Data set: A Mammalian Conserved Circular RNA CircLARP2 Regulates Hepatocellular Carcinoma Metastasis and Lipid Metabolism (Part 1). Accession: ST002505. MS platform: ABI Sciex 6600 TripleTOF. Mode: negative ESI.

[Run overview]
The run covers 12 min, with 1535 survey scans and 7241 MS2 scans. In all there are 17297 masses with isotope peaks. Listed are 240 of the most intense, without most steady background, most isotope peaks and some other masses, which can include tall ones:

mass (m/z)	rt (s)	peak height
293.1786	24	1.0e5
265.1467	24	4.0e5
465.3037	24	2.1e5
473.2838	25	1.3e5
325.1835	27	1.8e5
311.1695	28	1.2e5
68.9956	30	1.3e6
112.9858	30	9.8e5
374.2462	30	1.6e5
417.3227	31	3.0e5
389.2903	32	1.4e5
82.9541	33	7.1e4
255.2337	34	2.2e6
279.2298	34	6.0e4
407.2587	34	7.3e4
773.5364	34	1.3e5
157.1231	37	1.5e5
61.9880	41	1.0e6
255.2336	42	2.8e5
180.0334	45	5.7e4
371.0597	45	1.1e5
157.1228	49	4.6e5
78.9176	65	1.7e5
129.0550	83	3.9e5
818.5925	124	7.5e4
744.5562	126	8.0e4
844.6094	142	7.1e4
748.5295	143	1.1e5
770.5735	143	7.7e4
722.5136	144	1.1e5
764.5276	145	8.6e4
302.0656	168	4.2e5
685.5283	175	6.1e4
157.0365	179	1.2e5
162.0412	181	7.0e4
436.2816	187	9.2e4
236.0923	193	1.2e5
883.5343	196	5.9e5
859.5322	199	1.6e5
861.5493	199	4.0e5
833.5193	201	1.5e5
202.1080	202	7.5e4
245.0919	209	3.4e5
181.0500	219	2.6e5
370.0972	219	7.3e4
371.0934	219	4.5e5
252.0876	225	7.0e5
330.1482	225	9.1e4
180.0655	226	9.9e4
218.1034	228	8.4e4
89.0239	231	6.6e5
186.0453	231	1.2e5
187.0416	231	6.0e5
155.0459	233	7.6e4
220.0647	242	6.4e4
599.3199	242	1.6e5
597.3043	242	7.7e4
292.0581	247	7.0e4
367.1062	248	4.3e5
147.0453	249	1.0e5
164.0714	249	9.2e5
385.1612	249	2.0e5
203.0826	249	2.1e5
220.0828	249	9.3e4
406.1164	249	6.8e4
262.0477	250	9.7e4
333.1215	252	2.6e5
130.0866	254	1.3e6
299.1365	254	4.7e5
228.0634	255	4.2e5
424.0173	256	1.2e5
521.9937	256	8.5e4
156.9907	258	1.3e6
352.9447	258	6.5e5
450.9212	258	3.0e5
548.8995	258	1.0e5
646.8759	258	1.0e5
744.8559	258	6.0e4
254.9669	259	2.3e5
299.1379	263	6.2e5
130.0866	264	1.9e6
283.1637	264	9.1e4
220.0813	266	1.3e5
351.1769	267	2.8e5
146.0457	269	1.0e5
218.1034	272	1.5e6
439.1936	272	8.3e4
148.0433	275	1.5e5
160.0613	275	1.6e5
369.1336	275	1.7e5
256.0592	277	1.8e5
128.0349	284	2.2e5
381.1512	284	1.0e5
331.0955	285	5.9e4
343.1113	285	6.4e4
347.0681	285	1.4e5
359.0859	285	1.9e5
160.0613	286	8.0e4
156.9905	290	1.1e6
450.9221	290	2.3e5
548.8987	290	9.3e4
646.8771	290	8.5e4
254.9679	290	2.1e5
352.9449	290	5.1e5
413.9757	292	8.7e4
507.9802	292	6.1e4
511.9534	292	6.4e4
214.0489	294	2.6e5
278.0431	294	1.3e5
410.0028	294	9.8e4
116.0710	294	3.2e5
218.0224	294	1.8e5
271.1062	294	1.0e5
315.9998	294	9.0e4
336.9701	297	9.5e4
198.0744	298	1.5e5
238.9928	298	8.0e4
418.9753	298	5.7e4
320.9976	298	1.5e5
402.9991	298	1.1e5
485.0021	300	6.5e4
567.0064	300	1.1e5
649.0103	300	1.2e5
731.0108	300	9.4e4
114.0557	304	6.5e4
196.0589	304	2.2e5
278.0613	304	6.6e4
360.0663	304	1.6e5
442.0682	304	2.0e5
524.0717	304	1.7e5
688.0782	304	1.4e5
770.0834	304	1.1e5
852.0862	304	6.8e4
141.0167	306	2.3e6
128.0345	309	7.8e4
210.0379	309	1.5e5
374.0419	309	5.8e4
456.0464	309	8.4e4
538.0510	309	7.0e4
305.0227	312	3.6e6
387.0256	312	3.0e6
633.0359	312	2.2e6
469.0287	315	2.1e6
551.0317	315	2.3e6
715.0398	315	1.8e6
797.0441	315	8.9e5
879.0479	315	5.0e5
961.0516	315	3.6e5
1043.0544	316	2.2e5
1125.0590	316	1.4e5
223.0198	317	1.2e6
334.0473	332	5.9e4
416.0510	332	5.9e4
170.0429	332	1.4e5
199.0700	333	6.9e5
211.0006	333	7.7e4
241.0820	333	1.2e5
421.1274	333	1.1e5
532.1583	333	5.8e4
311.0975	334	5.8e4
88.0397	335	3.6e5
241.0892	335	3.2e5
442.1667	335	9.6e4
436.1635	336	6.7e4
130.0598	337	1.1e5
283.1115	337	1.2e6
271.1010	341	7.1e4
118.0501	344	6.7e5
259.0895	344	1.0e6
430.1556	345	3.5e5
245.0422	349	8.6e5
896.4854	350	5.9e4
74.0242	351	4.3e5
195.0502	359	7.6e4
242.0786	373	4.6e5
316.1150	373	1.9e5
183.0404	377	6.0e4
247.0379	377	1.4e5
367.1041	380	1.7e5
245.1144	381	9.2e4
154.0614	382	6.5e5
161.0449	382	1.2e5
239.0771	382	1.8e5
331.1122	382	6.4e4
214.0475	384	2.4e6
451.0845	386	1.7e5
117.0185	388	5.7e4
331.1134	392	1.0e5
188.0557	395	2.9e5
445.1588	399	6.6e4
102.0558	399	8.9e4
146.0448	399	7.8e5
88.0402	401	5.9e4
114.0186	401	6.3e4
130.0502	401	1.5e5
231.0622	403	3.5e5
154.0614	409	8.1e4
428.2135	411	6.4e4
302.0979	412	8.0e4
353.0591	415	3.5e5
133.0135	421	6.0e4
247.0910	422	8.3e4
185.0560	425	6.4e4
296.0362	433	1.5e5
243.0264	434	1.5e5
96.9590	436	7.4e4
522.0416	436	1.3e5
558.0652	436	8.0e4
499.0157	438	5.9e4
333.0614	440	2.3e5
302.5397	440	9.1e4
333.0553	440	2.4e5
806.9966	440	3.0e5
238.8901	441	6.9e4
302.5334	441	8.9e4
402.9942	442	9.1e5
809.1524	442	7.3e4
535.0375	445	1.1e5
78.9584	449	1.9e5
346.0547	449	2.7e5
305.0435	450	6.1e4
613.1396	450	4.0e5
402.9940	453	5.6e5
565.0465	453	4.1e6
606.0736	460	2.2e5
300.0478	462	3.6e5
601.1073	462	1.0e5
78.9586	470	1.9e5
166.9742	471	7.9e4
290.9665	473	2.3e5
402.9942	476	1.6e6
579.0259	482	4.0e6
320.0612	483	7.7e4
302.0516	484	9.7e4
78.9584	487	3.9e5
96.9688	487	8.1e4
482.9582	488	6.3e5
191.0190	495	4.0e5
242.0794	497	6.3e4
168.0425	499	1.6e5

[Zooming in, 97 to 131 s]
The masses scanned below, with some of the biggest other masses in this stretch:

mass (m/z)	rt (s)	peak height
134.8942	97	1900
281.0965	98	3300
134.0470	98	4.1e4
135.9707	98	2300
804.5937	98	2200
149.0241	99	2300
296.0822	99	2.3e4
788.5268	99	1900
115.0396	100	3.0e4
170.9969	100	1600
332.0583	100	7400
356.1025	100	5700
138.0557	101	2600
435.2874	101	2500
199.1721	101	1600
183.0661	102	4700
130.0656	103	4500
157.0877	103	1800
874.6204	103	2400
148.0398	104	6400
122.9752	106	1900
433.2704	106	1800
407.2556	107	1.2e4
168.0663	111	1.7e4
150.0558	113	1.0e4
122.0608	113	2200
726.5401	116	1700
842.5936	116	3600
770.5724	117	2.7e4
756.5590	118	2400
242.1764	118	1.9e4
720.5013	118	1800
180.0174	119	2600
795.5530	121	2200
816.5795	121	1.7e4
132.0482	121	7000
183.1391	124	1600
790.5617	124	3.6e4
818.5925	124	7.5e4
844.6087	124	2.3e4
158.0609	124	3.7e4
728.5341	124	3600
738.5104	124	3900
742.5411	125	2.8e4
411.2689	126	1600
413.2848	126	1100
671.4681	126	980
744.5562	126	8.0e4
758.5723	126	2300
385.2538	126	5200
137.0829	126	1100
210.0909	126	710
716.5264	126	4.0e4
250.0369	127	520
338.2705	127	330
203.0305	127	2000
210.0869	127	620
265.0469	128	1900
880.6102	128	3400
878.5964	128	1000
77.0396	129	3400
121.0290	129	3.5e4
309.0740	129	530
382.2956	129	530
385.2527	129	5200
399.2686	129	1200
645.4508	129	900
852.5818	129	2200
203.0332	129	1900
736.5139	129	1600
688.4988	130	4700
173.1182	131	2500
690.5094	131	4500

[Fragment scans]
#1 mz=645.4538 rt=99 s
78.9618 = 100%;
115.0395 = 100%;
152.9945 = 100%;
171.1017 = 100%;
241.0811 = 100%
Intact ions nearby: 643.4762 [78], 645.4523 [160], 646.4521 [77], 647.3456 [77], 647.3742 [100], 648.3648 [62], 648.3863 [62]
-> Composition C35H66O8P-; not identified further. Likely class: Glycerophospholipids. A better scan would help confirm this.
Assigned peaks: 171.1017 C9H15O3- | 152.9945 C3H6O5P- | 115.0395 C5H7O3-

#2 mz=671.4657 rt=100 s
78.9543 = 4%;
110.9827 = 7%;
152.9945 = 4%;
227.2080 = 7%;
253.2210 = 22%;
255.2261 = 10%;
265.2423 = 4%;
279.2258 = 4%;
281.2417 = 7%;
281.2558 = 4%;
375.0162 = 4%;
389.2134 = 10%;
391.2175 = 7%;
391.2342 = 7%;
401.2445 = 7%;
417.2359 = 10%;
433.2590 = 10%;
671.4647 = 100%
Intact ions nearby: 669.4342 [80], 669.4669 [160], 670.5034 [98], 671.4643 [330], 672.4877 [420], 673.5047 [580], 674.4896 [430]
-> Composition C37H68O8P-; not identified further.

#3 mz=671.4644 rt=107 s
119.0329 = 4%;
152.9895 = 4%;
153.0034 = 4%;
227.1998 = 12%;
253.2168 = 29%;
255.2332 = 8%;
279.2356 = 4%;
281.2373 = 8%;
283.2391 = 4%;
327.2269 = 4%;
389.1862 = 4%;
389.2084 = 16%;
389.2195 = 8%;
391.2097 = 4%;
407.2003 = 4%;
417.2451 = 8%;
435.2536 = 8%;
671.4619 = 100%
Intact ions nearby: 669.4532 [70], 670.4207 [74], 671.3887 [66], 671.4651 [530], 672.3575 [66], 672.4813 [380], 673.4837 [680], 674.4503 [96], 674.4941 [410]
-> Likely the lipid PA 34:2 (C37H69O8P, [M-H]-).
Assigned peaks: 671.4619 precursor | 435.2536 C21H40O7P- | 389.2084 C19H34O6P- | 255.2332 C16H31O2- | 253.2168 C16H29O2- | 227.1998 C14H27O2-

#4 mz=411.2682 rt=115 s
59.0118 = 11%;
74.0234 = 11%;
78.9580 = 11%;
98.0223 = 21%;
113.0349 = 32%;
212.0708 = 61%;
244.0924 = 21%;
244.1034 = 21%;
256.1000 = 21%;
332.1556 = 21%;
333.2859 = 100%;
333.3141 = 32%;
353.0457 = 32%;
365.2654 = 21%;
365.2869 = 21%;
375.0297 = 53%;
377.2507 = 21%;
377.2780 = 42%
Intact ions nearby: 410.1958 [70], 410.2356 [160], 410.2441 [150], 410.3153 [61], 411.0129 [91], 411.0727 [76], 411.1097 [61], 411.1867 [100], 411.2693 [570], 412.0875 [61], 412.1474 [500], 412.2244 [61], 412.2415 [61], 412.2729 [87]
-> Neutral losses: H2S to 377.2780. Small ions: 113.0349 C4H5N2O2-, 74.0234 C2H4NO2-. The spectrum may be mixed.

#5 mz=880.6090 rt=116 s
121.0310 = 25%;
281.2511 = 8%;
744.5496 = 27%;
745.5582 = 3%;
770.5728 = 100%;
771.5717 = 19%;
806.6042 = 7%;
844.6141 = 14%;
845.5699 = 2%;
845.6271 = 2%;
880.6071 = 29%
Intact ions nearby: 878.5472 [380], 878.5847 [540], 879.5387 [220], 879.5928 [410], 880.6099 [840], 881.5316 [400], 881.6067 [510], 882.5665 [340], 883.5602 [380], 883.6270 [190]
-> A weak lead: PC 40:5, C48H86NO8P, [M+HCOO]-. A better scan would help confirm this.
Assigned peaks: 880.6071 precursor | 806.6042 C47H85NO7P- (loss of C2H2O3)

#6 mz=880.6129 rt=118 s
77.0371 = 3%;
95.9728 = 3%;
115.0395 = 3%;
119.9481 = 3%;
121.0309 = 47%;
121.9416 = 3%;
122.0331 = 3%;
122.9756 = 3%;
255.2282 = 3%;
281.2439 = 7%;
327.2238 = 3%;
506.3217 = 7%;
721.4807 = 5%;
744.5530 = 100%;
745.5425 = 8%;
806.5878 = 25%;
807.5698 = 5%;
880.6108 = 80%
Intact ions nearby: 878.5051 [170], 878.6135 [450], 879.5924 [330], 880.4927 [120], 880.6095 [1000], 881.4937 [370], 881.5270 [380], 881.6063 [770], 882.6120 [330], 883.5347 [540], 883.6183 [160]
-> A weak lead: PC 40:5, C48H86NO8P, [M+HCOO]-. A better scan would help confirm this.
Assigned peaks: 880.6108 precursor | 721.4807 C41H70O8P- | 506.3217 C25H49NO7P-

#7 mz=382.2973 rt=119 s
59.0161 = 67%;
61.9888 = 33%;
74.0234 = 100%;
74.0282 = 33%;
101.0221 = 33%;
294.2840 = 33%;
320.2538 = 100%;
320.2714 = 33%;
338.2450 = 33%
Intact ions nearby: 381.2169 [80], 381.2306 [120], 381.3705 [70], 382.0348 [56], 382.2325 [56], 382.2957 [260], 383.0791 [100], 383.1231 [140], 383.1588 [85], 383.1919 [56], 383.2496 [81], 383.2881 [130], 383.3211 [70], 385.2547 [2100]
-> Best ion formula, uncertain: C22H40NO4-. A better scan would help confirm this. Some main peaks are unassigned, so the spectrum may be mixed. The spectrum may be mixed.

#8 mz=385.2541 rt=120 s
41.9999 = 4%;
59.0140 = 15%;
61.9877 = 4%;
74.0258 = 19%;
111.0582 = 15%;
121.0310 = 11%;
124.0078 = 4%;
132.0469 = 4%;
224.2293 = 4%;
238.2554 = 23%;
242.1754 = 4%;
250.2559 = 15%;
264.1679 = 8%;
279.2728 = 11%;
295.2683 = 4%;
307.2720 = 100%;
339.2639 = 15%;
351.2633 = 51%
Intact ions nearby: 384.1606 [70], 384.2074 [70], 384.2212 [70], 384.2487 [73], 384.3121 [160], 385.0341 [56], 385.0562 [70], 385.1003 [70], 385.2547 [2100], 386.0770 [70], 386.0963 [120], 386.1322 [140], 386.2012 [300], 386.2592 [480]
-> Composition C20H37N2O3S-; not identified further. A better scan would help confirm this.

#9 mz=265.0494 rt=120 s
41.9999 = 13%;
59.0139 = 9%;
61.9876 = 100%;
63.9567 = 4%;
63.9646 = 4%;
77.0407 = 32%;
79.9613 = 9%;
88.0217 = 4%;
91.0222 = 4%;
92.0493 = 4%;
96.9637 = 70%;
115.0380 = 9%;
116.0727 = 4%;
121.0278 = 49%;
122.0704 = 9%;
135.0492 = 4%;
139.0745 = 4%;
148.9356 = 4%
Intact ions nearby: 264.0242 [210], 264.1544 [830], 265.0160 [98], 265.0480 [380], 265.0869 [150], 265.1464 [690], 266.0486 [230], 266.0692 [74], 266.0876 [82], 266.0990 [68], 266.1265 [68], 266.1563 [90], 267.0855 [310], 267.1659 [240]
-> Small ions: 77.0407 C6H5-, 59.0139 C2H3O2-. The spectrum may be mixed.

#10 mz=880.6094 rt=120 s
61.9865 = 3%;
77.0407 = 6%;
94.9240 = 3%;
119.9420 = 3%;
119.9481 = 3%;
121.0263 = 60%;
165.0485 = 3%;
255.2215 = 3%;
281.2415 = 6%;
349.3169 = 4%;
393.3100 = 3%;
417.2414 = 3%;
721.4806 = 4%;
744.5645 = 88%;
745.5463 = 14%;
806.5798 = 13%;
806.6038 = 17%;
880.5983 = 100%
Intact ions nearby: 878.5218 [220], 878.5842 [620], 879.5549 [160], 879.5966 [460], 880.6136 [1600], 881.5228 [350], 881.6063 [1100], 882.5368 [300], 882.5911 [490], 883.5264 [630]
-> Best ion formula, uncertain: C49H87NO10P-.

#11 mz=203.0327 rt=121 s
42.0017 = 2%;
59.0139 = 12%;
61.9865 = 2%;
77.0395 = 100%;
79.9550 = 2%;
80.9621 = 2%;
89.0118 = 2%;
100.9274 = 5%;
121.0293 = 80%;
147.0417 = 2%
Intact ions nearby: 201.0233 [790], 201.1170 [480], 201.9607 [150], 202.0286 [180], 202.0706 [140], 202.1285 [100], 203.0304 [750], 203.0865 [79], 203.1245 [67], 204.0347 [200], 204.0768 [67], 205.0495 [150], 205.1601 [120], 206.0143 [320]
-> Small ions: 77.0395 C6H5-, 59.0139 C2H3O2-.

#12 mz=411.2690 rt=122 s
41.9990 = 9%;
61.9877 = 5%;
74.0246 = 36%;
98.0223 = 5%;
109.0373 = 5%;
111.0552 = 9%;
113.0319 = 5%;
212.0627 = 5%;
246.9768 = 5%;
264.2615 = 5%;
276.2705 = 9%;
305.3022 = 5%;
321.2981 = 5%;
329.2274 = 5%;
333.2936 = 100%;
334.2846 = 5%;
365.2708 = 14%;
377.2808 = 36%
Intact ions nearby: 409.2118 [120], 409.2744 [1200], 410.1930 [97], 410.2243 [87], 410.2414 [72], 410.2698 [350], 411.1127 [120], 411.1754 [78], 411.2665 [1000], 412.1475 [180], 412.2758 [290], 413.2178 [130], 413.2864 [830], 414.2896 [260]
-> Neutral losses: H2S to 377.2808. Small ions: 74.0246 C2H4NO2-. Often a marker: 74.0246 (glycinate); isomers are possible.

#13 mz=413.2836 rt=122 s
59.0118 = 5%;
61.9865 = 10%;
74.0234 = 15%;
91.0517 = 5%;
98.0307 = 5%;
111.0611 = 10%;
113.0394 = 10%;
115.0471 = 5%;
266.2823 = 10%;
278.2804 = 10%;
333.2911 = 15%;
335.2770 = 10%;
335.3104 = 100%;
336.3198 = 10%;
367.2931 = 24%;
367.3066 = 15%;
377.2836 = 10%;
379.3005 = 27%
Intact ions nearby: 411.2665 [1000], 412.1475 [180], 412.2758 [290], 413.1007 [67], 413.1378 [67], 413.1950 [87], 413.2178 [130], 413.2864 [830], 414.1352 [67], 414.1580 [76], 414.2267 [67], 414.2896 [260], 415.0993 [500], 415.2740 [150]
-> Small ions: 113.0394 C9H5-, 74.0234 C2H4NO2-.

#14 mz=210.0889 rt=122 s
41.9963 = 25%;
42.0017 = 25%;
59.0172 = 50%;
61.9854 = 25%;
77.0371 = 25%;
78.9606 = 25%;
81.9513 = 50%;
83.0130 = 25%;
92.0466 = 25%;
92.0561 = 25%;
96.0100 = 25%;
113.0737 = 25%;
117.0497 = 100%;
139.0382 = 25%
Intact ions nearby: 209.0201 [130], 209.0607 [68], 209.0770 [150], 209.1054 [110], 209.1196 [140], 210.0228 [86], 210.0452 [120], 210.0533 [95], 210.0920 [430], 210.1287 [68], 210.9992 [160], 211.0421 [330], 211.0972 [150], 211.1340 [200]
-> Composition C9H12N3O3-; not identified further. A better scan would help confirm this. Some main peaks are unassigned, so the spectrum may be mixed.

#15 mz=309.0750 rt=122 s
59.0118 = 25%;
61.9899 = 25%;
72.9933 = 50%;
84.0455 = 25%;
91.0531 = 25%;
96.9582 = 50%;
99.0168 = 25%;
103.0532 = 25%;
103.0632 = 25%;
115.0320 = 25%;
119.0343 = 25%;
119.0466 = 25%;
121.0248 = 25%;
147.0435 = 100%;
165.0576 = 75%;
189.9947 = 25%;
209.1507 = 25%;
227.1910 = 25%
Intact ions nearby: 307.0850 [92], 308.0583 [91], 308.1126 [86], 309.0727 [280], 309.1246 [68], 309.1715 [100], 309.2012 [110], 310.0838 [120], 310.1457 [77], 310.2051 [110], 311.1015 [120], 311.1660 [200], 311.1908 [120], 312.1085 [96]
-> Best ion formula, uncertain: C18H13O5-. A better scan would help confirm this. Some main peaks are unassigned, so the spectrum may be mixed. The spectrum may be mixed.

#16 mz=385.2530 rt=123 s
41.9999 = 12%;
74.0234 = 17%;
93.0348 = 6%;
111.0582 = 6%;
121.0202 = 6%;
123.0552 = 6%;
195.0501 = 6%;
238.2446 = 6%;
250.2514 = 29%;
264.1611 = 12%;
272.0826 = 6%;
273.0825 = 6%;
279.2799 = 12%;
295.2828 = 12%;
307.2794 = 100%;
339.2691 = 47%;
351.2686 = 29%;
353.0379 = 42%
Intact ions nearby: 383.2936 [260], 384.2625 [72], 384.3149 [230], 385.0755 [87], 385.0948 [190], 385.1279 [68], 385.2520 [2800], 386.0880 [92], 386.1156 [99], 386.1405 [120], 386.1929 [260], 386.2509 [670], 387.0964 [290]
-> Composition C20H37N2O3S-; not identified further. A better scan would help confirm this. Some main peaks are unassigned, so the spectrum may be mixed.

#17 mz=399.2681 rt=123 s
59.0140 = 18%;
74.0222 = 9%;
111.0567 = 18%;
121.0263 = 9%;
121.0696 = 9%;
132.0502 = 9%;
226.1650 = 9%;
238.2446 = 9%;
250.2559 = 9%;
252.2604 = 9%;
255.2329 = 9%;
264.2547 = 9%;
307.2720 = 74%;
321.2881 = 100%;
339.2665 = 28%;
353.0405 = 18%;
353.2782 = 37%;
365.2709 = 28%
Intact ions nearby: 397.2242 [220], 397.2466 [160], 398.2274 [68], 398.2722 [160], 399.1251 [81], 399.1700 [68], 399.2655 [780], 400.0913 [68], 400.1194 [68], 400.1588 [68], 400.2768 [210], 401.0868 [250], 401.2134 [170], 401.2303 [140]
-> Small ions: 111.0567 C5H7N2O-, 59.0140 C2H3O2-.

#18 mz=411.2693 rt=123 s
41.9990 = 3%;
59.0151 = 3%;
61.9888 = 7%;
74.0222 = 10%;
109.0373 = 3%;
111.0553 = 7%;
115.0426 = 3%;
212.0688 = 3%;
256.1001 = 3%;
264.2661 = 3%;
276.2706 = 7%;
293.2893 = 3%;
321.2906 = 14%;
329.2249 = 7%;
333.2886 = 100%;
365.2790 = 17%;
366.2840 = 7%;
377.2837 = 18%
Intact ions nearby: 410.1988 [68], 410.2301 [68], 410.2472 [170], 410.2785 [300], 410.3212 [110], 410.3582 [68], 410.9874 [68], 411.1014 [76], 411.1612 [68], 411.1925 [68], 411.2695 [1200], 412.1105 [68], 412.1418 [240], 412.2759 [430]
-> Tentative formulas, best first: C22H39N2O3S- 0.10.

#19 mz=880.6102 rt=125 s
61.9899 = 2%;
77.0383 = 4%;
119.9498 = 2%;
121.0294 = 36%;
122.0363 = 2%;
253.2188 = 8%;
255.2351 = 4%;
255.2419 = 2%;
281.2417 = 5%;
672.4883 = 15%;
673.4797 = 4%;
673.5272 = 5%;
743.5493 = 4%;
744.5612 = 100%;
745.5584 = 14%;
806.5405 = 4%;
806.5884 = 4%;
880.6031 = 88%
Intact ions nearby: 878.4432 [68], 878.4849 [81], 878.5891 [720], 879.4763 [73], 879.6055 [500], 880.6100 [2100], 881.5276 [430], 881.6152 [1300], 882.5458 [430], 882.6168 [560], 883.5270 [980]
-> Best ion formula, uncertain: C49H87NO10P-. A better scan would help confirm this.

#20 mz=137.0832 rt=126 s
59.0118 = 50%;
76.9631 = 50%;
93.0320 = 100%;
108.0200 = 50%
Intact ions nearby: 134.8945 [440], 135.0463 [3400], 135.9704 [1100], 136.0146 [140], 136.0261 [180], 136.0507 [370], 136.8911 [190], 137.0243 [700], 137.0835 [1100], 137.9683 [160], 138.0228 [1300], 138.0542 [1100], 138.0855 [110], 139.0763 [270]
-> Likely formula C6H10N4 ([M-H]-, ion C6H9N4-). The spectrum may be mixed.

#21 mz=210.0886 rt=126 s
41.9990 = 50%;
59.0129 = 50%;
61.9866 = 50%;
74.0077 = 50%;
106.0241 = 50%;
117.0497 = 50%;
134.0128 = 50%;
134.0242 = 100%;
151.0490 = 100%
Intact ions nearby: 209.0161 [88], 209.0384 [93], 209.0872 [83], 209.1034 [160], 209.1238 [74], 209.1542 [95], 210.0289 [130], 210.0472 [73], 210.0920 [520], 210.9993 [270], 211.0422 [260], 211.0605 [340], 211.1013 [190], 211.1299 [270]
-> Composition C9H12N3O3-; not identified further. A better scan would help confirm this. Some main peaks are unassigned, so the spectrum may be mixed.

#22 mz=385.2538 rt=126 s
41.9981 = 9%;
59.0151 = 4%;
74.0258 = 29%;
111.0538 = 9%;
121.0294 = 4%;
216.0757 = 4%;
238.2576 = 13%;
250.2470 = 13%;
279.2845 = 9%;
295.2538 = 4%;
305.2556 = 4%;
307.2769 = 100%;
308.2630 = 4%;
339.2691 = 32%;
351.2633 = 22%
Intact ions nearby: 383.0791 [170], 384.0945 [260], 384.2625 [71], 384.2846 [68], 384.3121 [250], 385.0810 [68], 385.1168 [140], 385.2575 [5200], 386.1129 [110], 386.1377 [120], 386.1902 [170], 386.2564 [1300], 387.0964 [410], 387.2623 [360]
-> Likely formula C20H38N2O3S ([M-H]-, ion C20H37N2O3S-). A better scan would help confirm this.
Assigned peaks: 351.2633 C20H35N2O3- (loss of H2S) | 307.2769 C19H35N2O- (loss of CH2O2S) | 121.0294 C7H5O2- | 74.0258 C2H4NO2- | 59.0151 C2H3O2- | 41.9981 CNO-

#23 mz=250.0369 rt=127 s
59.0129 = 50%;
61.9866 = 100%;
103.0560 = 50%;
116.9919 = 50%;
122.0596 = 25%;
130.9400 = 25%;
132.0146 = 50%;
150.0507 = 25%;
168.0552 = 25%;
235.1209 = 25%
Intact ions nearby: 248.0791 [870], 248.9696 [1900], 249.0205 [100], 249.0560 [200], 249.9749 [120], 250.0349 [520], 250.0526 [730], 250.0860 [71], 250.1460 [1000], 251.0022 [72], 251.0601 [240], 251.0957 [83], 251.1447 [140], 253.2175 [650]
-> Small ions: 59.0129 C2H3O2-. The spectrum may be mixed.

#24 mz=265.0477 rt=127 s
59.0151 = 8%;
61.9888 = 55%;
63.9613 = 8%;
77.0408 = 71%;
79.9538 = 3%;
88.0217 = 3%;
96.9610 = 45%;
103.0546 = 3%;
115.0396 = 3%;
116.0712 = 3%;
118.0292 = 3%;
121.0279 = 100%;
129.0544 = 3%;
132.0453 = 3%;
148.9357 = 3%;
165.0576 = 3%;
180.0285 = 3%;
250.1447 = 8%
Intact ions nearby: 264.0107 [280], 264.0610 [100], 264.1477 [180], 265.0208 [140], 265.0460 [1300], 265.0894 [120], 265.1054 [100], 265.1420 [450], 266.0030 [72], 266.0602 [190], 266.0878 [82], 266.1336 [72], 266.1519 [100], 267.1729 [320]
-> Small ions: 77.0408 C6H5-, 59.0151 C2H3O2-.

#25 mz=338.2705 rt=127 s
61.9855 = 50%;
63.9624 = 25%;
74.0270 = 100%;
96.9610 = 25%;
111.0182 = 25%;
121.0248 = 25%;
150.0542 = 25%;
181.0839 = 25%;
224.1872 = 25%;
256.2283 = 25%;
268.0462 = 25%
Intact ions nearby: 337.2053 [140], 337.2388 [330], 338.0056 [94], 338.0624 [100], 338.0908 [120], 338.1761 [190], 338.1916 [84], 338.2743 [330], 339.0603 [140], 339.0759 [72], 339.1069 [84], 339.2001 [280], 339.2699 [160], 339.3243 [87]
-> Best ion formula, uncertain: C20H36NO3-. Some main peaks are unassigned, so the spectrum may be mixed.

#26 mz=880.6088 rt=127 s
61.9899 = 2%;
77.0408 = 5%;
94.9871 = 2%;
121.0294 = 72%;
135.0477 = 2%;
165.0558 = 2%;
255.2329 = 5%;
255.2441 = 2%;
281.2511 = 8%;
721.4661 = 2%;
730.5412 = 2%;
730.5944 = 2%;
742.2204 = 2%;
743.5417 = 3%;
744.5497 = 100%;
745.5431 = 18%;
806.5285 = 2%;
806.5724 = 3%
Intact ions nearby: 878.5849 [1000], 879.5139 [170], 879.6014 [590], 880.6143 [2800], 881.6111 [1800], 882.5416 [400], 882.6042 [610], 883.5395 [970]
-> A weak lead: PC 40:5, C48H86NO8P, [M+HCOO]-. A better scan would help confirm this.
Assigned peaks: 255.2329 C16H31O2- | 121.0294 C7H5O2- | 77.0408 C6H5-

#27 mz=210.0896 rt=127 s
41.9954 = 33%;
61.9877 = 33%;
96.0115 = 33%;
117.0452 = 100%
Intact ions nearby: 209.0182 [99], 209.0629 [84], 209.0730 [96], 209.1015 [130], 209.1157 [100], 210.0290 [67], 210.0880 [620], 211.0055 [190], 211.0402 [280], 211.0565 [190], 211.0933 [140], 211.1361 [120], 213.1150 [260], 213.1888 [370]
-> Composition C9H12N3O3-; not identified further. A better scan would help confirm this.
Assigned peaks: 117.0452 C7H5N2- (loss of C2H7NO3)

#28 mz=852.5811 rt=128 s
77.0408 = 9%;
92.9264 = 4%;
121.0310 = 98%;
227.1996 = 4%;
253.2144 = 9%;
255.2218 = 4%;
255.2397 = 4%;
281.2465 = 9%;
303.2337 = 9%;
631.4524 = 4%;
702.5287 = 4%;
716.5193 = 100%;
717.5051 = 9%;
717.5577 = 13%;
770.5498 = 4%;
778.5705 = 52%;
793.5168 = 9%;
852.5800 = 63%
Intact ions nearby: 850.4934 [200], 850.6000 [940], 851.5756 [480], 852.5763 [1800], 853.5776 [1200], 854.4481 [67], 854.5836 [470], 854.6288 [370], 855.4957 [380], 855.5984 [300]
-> Best ion formula, uncertain: C47H83NO10P-. Likely class: Glycerophospholipids. A better scan would help confirm this.
Assigned peaks: 852.5800 precursor | 778.5705 C45H81NO7P- (loss of C2H2O3) | 770.5498 C46H77NO6P- | 717.5577 C44H78O5P- | 303.2337 C20H31O2- | 281.2465 C18H33O2- | 227.1996 C14H27O2- | 77.0408 C6H5-

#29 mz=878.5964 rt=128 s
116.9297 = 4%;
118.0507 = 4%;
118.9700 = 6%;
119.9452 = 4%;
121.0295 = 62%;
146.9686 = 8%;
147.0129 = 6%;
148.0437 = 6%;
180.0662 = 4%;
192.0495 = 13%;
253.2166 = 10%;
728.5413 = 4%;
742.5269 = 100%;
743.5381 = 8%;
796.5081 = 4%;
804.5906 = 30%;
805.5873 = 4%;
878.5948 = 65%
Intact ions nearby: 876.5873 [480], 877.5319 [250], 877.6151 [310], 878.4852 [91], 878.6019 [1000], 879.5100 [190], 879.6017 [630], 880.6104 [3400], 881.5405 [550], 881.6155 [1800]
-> Best ion formula, uncertain: C49H85NO10P-. A better scan would help confirm this.
Assigned peaks: 878.5948 precursor | 804.5906 C47H83NO7P- (loss of C2H2O3) | 796.5081 C43H75NO10P- (loss of C6H10) | 743.5381 C45H76O6P- | 253.2166 C16H29O2- | 192.0495 C6H10NO6- | 180.0662 C9H10NO3- | 121.0295 C7H5O2- | 118.0507 C4H8NO3-

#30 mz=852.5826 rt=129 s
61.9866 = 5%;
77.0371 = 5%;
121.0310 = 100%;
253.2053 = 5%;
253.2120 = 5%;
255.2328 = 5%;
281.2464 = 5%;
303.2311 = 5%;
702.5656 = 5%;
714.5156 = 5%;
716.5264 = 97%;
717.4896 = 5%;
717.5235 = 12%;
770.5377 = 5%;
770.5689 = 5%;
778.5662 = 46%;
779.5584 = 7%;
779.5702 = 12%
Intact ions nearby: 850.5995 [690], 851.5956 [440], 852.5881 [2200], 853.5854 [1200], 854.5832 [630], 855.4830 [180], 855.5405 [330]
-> Best ion formula, uncertain: C47H83NO10P-. A better scan would help confirm this.

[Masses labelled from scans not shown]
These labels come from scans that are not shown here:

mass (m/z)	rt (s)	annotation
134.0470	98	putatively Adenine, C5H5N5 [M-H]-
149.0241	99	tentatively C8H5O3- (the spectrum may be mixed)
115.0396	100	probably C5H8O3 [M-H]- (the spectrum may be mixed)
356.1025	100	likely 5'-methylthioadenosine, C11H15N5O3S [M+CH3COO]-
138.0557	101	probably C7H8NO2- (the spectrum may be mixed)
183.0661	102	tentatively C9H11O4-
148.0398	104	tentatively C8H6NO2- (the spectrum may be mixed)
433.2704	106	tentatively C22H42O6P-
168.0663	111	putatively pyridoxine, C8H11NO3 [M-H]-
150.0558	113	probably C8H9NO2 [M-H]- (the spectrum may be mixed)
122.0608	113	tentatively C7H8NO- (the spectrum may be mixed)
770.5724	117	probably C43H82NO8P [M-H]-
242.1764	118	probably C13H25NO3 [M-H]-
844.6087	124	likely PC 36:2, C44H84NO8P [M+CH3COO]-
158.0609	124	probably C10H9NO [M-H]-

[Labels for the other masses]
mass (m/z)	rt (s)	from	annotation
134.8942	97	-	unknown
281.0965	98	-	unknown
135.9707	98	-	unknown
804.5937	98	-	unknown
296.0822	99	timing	probably [M-H]- of the molecule that gives 356.1025 (likely 5'-methylthioadenosine)
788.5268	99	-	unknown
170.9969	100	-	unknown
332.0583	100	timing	probably [M+Cl]- of the molecule that gives 356.1025 (likely 5'-methylthioadenosine)
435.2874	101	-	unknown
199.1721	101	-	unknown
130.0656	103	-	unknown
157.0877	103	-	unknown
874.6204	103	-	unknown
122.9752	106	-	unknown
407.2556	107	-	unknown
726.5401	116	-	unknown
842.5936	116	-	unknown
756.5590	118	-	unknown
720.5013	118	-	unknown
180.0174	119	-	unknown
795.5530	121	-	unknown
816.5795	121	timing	probably [M+HCOO]- of the molecule that gives 770.5724 (C43H82NO8P)
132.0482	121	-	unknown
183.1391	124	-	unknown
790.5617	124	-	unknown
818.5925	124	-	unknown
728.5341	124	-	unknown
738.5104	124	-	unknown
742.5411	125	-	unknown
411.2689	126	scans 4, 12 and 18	unknown
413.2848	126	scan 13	unknown
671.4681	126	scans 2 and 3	likely PA 34:2, C37H69O8P [M-H]-
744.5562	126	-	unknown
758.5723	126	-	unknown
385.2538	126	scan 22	probably C20H38N2O3S [M-H]-
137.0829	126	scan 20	probably C6H10N4 [M-H]- (the spectrum may be mixed)
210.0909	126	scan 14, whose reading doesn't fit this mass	unknown
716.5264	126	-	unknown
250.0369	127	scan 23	unknown
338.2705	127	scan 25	tentatively C20H36NO3- (the spectrum may be mixed)
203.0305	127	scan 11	unknown
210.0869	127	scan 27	probably C9H12N3O3-
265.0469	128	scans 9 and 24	unknown
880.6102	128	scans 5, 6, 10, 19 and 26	tentatively PC 40:5, C48H86NO8P [M+HCOO]-
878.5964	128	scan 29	tentatively C49H85NO10P-
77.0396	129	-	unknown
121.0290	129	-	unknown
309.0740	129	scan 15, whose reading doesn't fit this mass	unknown
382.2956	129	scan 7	tentatively C22H40NO4- (the spectrum may be mixed)
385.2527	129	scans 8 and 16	probably C20H37N2O3S-
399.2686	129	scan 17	unknown
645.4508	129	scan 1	probably C35H66O8P-
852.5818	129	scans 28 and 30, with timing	tentatively C47H83NO10P-, though it may just be [M-H+HCOONa]- of the molecule that gives 844.6087 (likely PC 36:2)
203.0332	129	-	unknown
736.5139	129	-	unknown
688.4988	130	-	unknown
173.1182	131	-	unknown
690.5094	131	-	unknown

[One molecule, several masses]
- At 100 s, 3 masses probably come from one molecule, likely 5'-methylthioadenosine (C11H15N5O3S): 356.1025 [M+CH3COO]-, 296.0822 [M-H]- and 332.0583 [M+Cl]-.
- At 117 s, 2 masses probably come from one molecule, C43H82NO8P: 770.5724 [M-H]- and 816.5795 [M+HCOO]-.